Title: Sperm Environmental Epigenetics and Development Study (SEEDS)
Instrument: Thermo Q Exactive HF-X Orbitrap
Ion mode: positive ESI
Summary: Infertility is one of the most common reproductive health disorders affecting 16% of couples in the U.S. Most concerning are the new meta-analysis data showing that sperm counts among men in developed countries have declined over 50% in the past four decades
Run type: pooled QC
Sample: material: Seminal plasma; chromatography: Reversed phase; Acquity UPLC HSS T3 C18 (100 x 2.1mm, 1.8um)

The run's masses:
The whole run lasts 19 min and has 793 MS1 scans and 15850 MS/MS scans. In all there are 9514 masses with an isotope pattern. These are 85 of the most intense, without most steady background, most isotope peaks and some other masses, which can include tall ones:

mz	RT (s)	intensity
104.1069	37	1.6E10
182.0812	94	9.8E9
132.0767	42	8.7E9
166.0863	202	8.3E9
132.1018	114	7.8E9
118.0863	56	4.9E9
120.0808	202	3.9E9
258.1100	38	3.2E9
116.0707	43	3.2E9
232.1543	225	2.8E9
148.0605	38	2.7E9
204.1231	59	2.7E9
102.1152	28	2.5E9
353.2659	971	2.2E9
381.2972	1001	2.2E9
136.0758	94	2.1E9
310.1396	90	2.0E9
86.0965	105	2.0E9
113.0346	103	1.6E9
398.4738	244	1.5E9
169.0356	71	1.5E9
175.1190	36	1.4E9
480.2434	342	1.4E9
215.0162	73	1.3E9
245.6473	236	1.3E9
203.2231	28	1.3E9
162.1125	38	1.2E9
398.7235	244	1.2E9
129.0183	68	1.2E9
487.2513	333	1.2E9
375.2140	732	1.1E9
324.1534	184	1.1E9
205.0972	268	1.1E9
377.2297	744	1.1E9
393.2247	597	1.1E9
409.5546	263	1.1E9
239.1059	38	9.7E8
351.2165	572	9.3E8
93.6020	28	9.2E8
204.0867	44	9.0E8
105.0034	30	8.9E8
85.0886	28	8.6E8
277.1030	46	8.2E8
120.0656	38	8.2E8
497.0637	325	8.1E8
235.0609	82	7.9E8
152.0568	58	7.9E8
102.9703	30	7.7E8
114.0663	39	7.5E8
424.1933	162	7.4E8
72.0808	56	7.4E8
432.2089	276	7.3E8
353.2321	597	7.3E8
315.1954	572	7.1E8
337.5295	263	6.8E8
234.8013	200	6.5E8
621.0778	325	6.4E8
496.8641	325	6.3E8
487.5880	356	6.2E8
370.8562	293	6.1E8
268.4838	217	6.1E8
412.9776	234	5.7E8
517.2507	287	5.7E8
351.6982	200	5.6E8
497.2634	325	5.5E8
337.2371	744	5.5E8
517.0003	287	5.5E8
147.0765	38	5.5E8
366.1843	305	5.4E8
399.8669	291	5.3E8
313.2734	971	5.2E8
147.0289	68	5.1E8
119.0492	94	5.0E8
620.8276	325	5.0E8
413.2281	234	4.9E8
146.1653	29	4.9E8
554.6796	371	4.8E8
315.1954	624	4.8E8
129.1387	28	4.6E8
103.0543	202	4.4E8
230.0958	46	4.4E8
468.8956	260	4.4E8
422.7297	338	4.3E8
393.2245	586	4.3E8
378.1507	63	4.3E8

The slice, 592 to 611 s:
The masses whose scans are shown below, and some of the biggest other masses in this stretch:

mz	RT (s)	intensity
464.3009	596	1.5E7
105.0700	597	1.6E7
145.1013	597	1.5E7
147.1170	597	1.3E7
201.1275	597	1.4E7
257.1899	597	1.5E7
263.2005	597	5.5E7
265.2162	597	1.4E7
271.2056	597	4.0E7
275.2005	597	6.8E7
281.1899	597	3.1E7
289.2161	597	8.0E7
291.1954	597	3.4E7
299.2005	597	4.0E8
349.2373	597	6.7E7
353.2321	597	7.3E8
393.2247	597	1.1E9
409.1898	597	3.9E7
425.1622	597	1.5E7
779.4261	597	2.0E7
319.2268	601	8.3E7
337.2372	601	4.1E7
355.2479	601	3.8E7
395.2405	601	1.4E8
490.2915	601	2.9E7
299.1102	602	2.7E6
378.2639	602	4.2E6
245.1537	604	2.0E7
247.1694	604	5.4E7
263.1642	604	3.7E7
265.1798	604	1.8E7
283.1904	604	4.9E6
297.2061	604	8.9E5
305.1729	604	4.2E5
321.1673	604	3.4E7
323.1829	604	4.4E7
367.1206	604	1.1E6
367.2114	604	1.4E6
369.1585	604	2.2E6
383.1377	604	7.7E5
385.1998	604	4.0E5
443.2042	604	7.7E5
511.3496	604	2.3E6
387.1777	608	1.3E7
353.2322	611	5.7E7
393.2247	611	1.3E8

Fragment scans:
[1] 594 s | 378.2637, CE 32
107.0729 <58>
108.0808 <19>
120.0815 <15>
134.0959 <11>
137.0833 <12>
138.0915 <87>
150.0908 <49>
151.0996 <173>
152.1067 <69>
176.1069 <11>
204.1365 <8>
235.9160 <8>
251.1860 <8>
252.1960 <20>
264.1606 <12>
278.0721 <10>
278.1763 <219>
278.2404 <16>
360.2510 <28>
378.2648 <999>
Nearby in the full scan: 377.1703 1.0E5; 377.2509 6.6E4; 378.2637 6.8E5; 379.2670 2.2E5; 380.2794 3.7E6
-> The ion is C22H36NO4+.
Assigned peaks:
378.2648 = precursor
264.1606 = C15H22NO3+ (loss of C7H14O)
252.1960 = C15H26NO2+ (loss of C7H10O2)
176.1069 = C11H14NO+
152.1067 = C9H14NO+
151.0996 = C9H13NO+•
150.0908 = C9H12NO+
138.0915 = C8H12NO+
134.0959 = C9H12N+
120.0815 = C8H10N+
108.0808 = C7H10N+
107.0729 = C7H9N+•

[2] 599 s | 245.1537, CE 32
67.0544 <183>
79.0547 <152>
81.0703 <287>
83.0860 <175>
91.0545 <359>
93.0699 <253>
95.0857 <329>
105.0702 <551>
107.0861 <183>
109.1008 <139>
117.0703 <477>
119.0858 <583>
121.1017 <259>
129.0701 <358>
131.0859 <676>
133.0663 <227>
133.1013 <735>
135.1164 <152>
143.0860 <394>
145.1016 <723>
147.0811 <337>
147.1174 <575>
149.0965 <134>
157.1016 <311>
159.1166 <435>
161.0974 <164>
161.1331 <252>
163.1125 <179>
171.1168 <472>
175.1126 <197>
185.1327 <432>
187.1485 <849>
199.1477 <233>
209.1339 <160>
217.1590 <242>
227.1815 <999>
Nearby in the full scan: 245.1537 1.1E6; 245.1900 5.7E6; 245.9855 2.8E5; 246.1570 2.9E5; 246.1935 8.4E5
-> The ion is C16H21O2+. The spectrum may be mixed.
Assigned peaks:
217.1590 = C15H21O+ (loss of CO)
199.1477 = C15H19+ (loss of CH2O2)
187.1485 = C14H19+ (loss of C2H2O2)
185.1327 = C14H17+ (loss of C2H4O2)
175.1126 = C12H15O+ (loss of C4H6O)
171.1168 = C13H15+ (loss of C3H6O2)
163.1125 = C11H15O+ (loss of C5H6O)
161.1331 = C12H17+ (loss of C4H4O2)
159.1166 = C12H15+ (loss of C4H6O2)
157.1016 = C12H13+ (loss of C4H8O2)
149.0965 = C10H13O+ (loss of C6H8O)
147.1174 = C11H15+ (loss of C5H6O2)
147.0811 = C10H11O+ (loss of C6H10O)
145.1016 = C11H13+ (loss of C5H8O2)
143.0860 = C11H11+ (loss of C5H10O2)
135.1164 = C10H15+ (loss of C6H6O2)
133.1013 = C10H13+ (loss of C6H8O2)
131.0859 = C10H11+ (loss of C6H10O2)
129.0701 = C10H9+ (loss of C6H12O2)
121.1017 = C9H13+ (loss of C7H8O2)
119.0858 = C9H11+ (loss of C7H10O2)
117.0703 = C9H9+ (loss of C7H12O2)
109.1008 = C8H13+ (loss of C8H8O2)
107.0861 = C8H11+ (loss of C8H10O2)
105.0702 = C8H9+ (loss of C8H12O2)
95.0857 = C7H11+ (loss of C9H10O2)
93.0699 = C7H9+ (loss of C9H12O2)
91.0545 = C7H7+ (loss of C9H14O2)
83.0860 = C6H11+ (loss of C10H10O2)
81.0703 = C6H9+ (loss of C10H12O2)
79.0547 = C6H7+ (loss of C10H14O2)
67.0544 = C5H7+ (loss of C11H14O2)

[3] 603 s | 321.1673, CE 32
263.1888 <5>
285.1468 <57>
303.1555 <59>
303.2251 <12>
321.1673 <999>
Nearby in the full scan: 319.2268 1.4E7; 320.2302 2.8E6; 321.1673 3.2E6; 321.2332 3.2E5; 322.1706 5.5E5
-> Best ion formula, uncertain: C16H26NaO5+.

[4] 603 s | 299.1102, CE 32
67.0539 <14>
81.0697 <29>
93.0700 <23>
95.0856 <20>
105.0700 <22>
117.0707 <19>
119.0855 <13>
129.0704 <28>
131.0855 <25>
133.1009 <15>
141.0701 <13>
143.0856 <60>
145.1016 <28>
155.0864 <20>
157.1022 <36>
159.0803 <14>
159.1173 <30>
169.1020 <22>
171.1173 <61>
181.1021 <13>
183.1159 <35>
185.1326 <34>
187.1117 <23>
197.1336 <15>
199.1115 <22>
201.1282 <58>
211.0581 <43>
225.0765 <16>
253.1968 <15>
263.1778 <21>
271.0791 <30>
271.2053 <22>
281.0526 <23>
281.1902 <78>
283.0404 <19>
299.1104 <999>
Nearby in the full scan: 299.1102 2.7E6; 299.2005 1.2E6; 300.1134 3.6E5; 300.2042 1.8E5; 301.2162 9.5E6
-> Best ion formula, uncertain: C12H20NaO7+.
Assigned peaks:
299.1104 = precursor
271.0791 = C10H16NaO7+ (loss of C2H4)
225.0765 = C11H13O5+
211.0581 = C8H12NaO5+ (loss of C4H8O2)
159.0803 = C11H11O+
157.1022 = C12H13+
155.0864 = C12H11+
145.1016 = C11H13+
143.0856 = C11H11+
141.0701 = C11H9+
133.1009 = C10H13+
131.0855 = C10H11+
129.0704 = C10H9+
119.0855 = C9H11+
117.0707 = C9H9+
105.0700 = C8H9+
95.0856 = C7H11+
93.0700 = C7H9+
81.0697 = C6H9+
67.0539 = C5H7+

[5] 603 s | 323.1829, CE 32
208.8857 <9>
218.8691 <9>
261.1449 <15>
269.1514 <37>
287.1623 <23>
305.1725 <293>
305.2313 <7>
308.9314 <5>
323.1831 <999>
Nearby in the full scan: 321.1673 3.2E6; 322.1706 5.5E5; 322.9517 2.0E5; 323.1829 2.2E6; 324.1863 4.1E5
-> Best ion formula, uncertain: C16H28NaO5+.
Assigned peaks:
323.1831 = precursor
305.1725 = C16H26NaO4+ (loss of H2O)
Candidates for C16H28O5 [M+Na]+, with the chance of each:
Tetranor-PGF1alpha, CCCCCC(O)C=CC1C(O)CC(O)C1CCC(=O)O: 0.38
other: 0.62

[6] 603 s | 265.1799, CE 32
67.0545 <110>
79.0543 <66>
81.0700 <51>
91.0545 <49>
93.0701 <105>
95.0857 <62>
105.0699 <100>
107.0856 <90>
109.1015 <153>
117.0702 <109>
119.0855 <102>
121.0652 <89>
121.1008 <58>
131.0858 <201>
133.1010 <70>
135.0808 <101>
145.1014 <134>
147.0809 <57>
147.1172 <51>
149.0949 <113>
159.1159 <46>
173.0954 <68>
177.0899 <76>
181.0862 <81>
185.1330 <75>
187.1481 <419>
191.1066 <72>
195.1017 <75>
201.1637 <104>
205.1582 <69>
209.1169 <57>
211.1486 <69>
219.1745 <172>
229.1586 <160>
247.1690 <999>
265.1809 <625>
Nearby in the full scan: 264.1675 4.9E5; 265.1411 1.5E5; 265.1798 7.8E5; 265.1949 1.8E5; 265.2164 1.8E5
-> The ion is C16H25O3+.
Assigned peaks:
265.1809 = precursor
247.1690 = C16H23O2+ (loss of H2O)
229.1586 = C16H21O+ (loss of 2 H2O)
219.1745 = C15H23O+ (loss of CH2O2)
211.1486 = C16H19+ (loss of 3 H2O)
209.1169 = C12H17O3+ (loss of C4H8)
205.1582 = C14H21O+ (loss of C2H4O2)
201.1637 = C15H21+ (loss of CH2O2 + H2O)
195.1017 = C11H15O3+ (loss of C5H10)
191.1066 = C12H15O2+ (loss of C4H10O)
187.1481 = C14H19+ (loss of C2H6O3)
185.1330 = C14H17+
181.0862 = C10H13O3+ (loss of C6H12)
147.1172 = C11H15+ (loss of C5H10O3)
147.0809 = C10H11O+ (loss of C6H14O2)
145.1014 = C11H13+ (loss of C5H12O3)
135.0808 = C9H11O+ (loss of C7H14O2)
133.1010 = C10H13+ (loss of C6H12O3)
131.0858 = C10H11+ (loss of C6H14O3)
121.1008 = C9H13+ (loss of C7H12O3)
121.0652 = C8H9O+ (loss of C8H16O2)
119.0855 = C9H11+ (loss of C7H14O3)
117.0702 = C9H9+ (loss of C7H16O3)
109.1015 = C8H13+ (loss of C8H12O3)
107.0856 = C8H11+ (loss of C8H14O3)
105.0699 = C8H9+ (loss of C8H16O3)
95.0857 = C7H11+ (loss of C9H14O3)
93.0701 = C7H9+ (loss of C9H16O3)
91.0545 = C7H7+ (loss of C9H18O3)
81.0700 = C6H9+ (loss of C10H16O3)
79.0543 = C6H7+ (loss of C10H18O3)
67.0545 = C5H7+ (loss of C11H18O3)

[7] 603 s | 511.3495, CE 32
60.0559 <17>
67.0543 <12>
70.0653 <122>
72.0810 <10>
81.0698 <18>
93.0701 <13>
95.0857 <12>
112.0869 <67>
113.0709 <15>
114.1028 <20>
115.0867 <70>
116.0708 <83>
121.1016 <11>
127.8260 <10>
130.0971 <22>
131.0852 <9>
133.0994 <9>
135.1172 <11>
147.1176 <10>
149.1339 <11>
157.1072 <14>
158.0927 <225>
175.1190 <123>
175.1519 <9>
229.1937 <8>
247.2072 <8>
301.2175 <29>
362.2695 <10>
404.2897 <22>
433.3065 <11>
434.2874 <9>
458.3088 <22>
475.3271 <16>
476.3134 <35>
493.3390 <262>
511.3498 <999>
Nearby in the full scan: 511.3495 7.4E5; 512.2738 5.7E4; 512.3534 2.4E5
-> Likely formula C26H46N4O6 ([M+H]+, ion C26H47N4O6+).
Assigned peaks:
511.3498 = precursor
493.3390 = C26H45N4O5+ (loss of H2O)
476.3134 = C26H42N3O5+ (loss of H2O + NH3)
475.3271 = C26H43N4O4+ (loss of 2 H2O)
433.3065 = C25H41N2O4+ (loss of CH6N2O2)
404.2897 = C23H38N3O3+ (loss of C3H9NO3)
301.2175 = C20H29O2+
175.1190 = C6H15N4O2+
158.0927 = C6H12N3O2+
135.1172 = C10H15+
130.0971 = C5H12N3O+
121.1016 = C9H13+
116.0708 = C5H10NO2+
115.0867 = C5H11N2O+
114.1028 = C5H12N3+
113.0709 = C5H9N2O+
112.0869 = C5H10N3+
95.0857 = C7H11+
93.0701 = C7H9+
81.0698 = C6H9+
70.0653 = C4H8N+
67.0543 = C5H7+
Candidates for C26H46N4O6 [M+H]+, with the chance of each:
CCCCCC(O)C=CC1C(O)CC(=O)C1CCCCCCC(=O)NC(CCCNC(=N)N)C(=O)O (in silico): 0.09
CCCCCC(O)C=CC1C2CC(OO2)C1CCCCCCC(=O)NC(CCCNC(=N)N)C(=O)O (in silico): 0.03
other: 0.88

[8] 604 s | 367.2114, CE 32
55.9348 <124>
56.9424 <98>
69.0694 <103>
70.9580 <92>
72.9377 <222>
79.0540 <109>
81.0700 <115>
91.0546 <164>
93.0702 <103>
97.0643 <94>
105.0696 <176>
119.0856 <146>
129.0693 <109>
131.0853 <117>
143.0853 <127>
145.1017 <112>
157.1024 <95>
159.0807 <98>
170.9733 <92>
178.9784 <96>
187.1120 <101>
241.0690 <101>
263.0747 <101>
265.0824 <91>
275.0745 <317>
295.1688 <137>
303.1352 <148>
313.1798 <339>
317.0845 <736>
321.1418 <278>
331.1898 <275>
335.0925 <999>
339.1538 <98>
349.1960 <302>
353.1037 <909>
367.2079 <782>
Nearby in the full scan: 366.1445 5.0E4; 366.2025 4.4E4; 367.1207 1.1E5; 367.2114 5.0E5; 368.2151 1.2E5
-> Neutral losses: 2 H2O to 331.1898, 3 H2O to 313.1798. Low-mass fragments fit 145.1017 C11H13+, 143.0853 C11H11+, 131.0853 C10H11+, 119.0856 C9H11+, 105.0696 C8H9+, 93.0702 C7H9+, 91.0546 C7H7+, 81.0700 C6H9+, 79.0540 C6H7+, 69.0694 C5H9+. Possible markers: 91.0546 (benzyl or tropylium).

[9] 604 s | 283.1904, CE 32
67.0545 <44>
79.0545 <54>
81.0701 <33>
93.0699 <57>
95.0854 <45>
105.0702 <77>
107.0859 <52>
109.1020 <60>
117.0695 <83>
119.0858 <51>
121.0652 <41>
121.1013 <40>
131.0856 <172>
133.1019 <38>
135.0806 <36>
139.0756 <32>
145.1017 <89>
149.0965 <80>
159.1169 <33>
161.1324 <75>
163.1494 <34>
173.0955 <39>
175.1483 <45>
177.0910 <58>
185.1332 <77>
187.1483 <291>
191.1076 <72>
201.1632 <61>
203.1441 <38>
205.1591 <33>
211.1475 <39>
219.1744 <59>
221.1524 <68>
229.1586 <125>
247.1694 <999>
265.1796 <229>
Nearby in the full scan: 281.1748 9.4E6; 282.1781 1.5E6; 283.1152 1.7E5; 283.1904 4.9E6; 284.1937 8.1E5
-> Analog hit: 5,8-Dihydroxy-3,5,8-trimethyl-4a,5,6,7,7a,8,9,9a-octahydroazuleno[6,5-b]furan-2(4H)-one | CC1=C2CC3C(CCC3(C)O)C(C)(O)CC2OC1=O | [M+H]+ | delta +16.0313 | +CH4. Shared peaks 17, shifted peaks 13. Ion C16H27O4+, neutral C16H26O4. The formula is firmer than the structure.
Assigned peaks:
265.1796 = C16H25O3+ (loss of H2O)
247.1694 = C16H23O2+ (loss of 2 H2O)
229.1586 = C16H21O+ (loss of 3 H2O)
219.1744 = C15H23O+ (loss of CH2O2 + H2O)
211.1475 = C16H19+
205.1591 = C14H21O+ (loss of C2H6O3)
203.1441 = C14H19O+
201.1632 = C15H21+
187.1483 = C14H19+
185.1332 = C14H17+
175.1483 = C13H19+ (loss of C3H8O4)
161.1324 = C12H17+ (loss of C4H10O4)
145.1017 = C11H13+
133.1019 = C10H13+ (loss of C6H14O4)
131.0856 = C10H11+
121.1013 = C9H13+ (loss of C7H14O4)
119.0858 = C9H11+ (loss of C7H16O4)
107.0859 = C8H11+ (loss of C8H16O4)
105.0702 = C8H9+ (loss of C8H18O4)
95.0854 = C7H11+ (loss of C9H16O4)
81.0701 = C6H9+

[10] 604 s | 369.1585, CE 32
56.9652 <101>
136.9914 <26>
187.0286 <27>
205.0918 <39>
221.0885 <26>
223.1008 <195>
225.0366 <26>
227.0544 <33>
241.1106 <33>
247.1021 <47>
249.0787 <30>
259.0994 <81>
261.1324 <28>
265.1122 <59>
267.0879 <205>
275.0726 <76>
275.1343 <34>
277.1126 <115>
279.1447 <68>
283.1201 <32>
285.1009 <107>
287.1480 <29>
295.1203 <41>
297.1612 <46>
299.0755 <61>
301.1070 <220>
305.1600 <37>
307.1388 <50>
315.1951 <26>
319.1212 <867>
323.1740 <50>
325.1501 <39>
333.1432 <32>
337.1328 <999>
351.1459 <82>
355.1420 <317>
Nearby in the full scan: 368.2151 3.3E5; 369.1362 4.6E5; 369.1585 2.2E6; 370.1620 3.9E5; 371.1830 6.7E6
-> Neutral losses: CH4O to 337.1328, C6H10O4 to 223.1008.

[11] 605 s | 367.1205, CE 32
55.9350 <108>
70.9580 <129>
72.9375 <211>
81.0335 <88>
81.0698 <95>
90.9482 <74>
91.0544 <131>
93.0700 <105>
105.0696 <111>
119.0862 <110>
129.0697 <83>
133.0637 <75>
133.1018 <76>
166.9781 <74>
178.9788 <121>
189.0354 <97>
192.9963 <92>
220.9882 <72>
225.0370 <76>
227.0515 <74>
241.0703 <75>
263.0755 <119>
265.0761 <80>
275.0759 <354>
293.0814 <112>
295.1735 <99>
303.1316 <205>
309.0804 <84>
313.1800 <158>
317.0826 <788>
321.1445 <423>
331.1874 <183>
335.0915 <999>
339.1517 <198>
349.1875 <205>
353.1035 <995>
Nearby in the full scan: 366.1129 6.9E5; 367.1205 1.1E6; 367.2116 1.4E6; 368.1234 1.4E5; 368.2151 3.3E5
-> Low-mass fragments fit 133.1018 C10H13+, 129.0697 C10H9+, 119.0862 C9H11+, 105.0696 C8H9+, 93.0700 C7H9+, 91.0544 C7H7+, 81.0698 C6H9+, 81.0335 C5H5O+. The spectrum may be mixed.

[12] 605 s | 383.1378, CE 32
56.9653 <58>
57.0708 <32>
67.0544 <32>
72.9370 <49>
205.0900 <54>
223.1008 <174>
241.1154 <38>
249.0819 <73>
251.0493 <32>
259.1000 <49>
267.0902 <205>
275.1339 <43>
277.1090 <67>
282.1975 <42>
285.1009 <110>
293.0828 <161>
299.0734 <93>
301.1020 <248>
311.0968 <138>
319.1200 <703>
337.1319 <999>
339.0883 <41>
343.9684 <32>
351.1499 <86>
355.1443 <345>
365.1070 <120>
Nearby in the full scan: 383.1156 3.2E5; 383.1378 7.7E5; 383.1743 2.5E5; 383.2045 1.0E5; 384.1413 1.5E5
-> Neutral losses: CO to 355.1443, CH2O2 to 337.1319.

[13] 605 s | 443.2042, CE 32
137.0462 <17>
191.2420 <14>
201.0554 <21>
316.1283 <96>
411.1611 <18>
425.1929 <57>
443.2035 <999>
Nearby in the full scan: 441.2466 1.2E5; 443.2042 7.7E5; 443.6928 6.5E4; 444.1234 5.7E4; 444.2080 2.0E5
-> Best ion formula, uncertain: C23H32NaO7+.
Assigned peaks:
443.2035 = precursor
425.1929 = C23H30NaO6+ (loss of H2O)
316.1283 = C16H21NaO5+•
201.0554 = C12H9O3+

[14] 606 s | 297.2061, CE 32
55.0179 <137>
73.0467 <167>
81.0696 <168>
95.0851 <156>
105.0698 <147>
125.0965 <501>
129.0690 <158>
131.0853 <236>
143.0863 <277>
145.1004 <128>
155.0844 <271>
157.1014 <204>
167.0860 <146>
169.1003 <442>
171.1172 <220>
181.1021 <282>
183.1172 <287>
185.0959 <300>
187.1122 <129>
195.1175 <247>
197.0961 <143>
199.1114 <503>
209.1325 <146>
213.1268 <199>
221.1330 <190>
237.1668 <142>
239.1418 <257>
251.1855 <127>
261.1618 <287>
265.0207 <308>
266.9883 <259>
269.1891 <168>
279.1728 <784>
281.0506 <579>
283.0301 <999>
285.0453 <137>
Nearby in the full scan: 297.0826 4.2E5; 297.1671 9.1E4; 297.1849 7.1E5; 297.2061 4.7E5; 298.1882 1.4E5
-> The ion is C17H29O4+. This scan alone may not settle the call. The spectrum may be mixed.

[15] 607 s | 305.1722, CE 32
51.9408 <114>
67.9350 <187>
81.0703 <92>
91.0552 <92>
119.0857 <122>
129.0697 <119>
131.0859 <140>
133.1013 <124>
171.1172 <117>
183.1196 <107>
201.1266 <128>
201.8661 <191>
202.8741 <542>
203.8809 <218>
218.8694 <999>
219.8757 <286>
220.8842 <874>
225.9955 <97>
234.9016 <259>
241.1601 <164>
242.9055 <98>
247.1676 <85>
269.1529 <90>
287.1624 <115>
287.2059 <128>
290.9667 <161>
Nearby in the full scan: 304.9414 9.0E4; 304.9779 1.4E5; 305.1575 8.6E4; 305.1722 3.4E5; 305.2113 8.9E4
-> Elutes with scan 9, and the two masses fit one molecule, C16H26O4, as [M+H]+ there and [M+Na]+ here. The ion is then C16H26NaO4+.

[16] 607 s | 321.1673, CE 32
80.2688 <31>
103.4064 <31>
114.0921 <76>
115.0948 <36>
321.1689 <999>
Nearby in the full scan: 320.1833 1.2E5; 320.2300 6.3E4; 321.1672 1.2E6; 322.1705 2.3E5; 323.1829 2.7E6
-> Best ion formula, uncertain: C16H26NaO5+. This scan alone may not settle the call.

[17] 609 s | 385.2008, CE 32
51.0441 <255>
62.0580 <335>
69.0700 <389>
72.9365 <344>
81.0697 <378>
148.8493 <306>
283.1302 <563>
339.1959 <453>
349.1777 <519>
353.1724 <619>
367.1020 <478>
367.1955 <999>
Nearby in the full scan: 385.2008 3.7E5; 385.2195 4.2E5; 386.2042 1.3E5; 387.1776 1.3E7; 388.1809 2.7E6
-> The ion is C23H29O5+. This scan alone may not settle the call. The spectrum may be mixed.

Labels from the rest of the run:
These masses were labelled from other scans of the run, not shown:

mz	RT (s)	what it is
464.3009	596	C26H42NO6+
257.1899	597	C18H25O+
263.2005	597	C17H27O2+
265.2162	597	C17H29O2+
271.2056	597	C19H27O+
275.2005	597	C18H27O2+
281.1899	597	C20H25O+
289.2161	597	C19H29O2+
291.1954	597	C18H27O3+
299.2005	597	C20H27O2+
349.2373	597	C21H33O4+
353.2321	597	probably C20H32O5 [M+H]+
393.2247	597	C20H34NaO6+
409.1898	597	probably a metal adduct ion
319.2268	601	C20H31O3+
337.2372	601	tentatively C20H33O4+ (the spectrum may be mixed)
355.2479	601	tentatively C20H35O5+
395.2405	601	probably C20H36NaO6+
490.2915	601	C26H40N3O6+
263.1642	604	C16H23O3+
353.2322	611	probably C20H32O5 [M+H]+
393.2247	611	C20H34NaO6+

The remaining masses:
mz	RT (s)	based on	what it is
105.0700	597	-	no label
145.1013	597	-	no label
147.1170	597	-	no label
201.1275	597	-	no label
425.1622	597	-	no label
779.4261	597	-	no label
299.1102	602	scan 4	tentatively C12H20NaO7+
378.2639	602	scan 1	C22H36NO4+
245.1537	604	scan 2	C16H21O2+ (the spectrum may be mixed)
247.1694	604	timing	probably [M+H-2H2O]+ of the molecule that gives 283.1904 (C16H26O4)
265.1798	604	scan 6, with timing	probably [M+H-H2O]+ of the molecule that gives 283.1904 (C16H26O4)
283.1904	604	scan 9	probably C16H26O4 [M+H]+
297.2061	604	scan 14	probably C17H29O4+ (the spectrum may be mixed)
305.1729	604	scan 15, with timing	probably [M+Na]+ of the molecule that gives 283.1904 (C16H26O4)
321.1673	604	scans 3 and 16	tentatively C16H26NaO5+
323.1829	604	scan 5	tentatively C16H28NaO5+
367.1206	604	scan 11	no label
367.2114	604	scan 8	no label
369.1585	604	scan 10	no label
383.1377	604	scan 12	no label
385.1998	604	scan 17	probably C23H29O5+ (the spectrum may be mixed)
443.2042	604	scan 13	tentatively C23H32NaO7+
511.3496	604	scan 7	probably C26H46N4O6 [M+H]+
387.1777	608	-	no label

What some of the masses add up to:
- At 604 s, 4 masses probably come from one molecule, C16H26O4: 283.1904 [M+H]+, 305.1729 [M+Na]+, 265.1798 [M+H-H2O]+ and 247.1694 [M+H-2H2O]+.